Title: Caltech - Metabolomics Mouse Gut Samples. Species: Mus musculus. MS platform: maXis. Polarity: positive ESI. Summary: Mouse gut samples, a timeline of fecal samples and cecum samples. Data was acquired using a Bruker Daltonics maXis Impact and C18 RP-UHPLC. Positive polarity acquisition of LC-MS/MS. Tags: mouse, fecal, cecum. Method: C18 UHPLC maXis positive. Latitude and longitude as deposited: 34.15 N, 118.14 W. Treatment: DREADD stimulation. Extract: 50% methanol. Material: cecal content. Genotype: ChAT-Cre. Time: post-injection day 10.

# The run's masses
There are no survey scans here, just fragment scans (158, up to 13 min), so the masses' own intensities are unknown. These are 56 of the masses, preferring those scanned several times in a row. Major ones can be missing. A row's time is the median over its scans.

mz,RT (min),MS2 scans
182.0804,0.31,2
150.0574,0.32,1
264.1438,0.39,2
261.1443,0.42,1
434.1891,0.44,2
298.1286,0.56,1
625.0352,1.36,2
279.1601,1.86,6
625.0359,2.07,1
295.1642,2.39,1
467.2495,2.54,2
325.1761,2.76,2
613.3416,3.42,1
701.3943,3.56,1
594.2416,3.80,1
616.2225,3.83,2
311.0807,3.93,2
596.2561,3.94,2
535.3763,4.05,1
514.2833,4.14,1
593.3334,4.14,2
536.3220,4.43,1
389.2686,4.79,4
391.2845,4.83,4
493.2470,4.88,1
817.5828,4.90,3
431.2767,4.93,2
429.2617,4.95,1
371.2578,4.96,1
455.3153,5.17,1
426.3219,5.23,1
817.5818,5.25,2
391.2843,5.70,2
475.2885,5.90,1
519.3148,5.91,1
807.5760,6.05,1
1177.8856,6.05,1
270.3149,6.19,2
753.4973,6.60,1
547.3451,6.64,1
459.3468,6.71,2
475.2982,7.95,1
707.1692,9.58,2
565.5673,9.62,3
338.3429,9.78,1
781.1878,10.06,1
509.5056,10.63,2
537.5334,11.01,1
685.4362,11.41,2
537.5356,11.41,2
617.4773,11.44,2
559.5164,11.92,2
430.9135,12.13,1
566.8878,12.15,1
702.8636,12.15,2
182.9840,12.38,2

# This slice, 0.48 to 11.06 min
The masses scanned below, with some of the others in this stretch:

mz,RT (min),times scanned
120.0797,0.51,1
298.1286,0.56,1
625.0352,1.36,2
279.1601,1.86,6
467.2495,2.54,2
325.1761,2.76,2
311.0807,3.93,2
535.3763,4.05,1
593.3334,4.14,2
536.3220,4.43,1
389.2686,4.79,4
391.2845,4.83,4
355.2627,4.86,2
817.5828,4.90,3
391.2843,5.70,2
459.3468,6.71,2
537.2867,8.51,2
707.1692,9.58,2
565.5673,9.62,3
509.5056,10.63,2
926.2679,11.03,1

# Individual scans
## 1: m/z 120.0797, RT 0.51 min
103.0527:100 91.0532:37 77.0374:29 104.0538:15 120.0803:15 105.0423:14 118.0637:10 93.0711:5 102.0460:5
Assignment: Precursor loses NH3 to 103.0527. By mass alone: 91.0532 C7H7+.

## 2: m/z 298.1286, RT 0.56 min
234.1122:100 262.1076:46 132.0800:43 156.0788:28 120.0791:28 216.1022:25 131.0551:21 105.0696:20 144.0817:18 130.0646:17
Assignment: C14H20NO6+; most likely C14H19NO6 as [M+H]+. No structure assigned.

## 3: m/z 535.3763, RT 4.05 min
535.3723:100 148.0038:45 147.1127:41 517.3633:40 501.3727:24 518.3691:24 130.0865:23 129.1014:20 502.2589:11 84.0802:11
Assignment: C30H51N2O6+; most likely C30H50N2O6 as [M+H]+. No structure assigned.

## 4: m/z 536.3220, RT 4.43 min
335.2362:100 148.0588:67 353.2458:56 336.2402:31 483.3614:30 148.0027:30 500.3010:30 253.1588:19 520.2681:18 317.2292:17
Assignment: Unassigned.

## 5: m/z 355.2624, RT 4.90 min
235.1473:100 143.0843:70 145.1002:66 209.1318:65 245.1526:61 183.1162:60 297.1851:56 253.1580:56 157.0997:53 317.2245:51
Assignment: The ion is C24H35O2+. Possibly formed in the source. Confidence 0.92.
Peak formulas, by exact mass: 143.0843 = C11H11+; 145.1002 = C11H13+; 157.0997 = C12H13+; 183.1162 = C14H15+; 209.1318 = C16H17+; 245.1526 = C16H21O2+; 253.1580 = C18H21O+

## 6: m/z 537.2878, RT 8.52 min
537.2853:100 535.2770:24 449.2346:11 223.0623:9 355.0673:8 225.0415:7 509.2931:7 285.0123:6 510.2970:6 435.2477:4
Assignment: Reads as siloxane background ion. Confidence 0.95.

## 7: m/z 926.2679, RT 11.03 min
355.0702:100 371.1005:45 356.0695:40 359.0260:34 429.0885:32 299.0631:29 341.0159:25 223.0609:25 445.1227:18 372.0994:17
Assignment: Reads as siloxane background ion. Confidence 0.95.

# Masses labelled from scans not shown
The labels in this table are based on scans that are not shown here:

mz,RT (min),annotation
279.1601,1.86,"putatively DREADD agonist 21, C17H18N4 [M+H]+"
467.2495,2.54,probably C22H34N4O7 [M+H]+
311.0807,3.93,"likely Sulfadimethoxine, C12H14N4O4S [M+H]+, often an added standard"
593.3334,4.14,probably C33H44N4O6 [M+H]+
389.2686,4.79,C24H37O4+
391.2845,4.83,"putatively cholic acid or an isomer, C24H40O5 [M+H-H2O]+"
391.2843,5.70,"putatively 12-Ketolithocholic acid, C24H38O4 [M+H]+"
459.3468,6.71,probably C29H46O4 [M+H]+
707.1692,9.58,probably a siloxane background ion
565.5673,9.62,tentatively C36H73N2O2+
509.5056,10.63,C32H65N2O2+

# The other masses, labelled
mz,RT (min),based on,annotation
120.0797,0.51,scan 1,unknown
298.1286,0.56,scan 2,probably C14H19NO6 [M+H]+
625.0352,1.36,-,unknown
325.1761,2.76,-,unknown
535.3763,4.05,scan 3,probably C30H50N2O6 [M+H]+
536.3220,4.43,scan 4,unknown
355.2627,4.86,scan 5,C24H35O2+
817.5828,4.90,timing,probably [2M+H]+ of the molecule that gives 391.2845 (putatively cholic acid or an isomer)
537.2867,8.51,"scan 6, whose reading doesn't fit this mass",unknown
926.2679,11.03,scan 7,probably a siloxane background ion

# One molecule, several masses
- At 4.83 min, 2 masses probably come from one molecule, putatively cholic acid or an isomer (C24H40O5): 391.2845 [M+H-H2O]+ and 817.5828 [2M+H]+.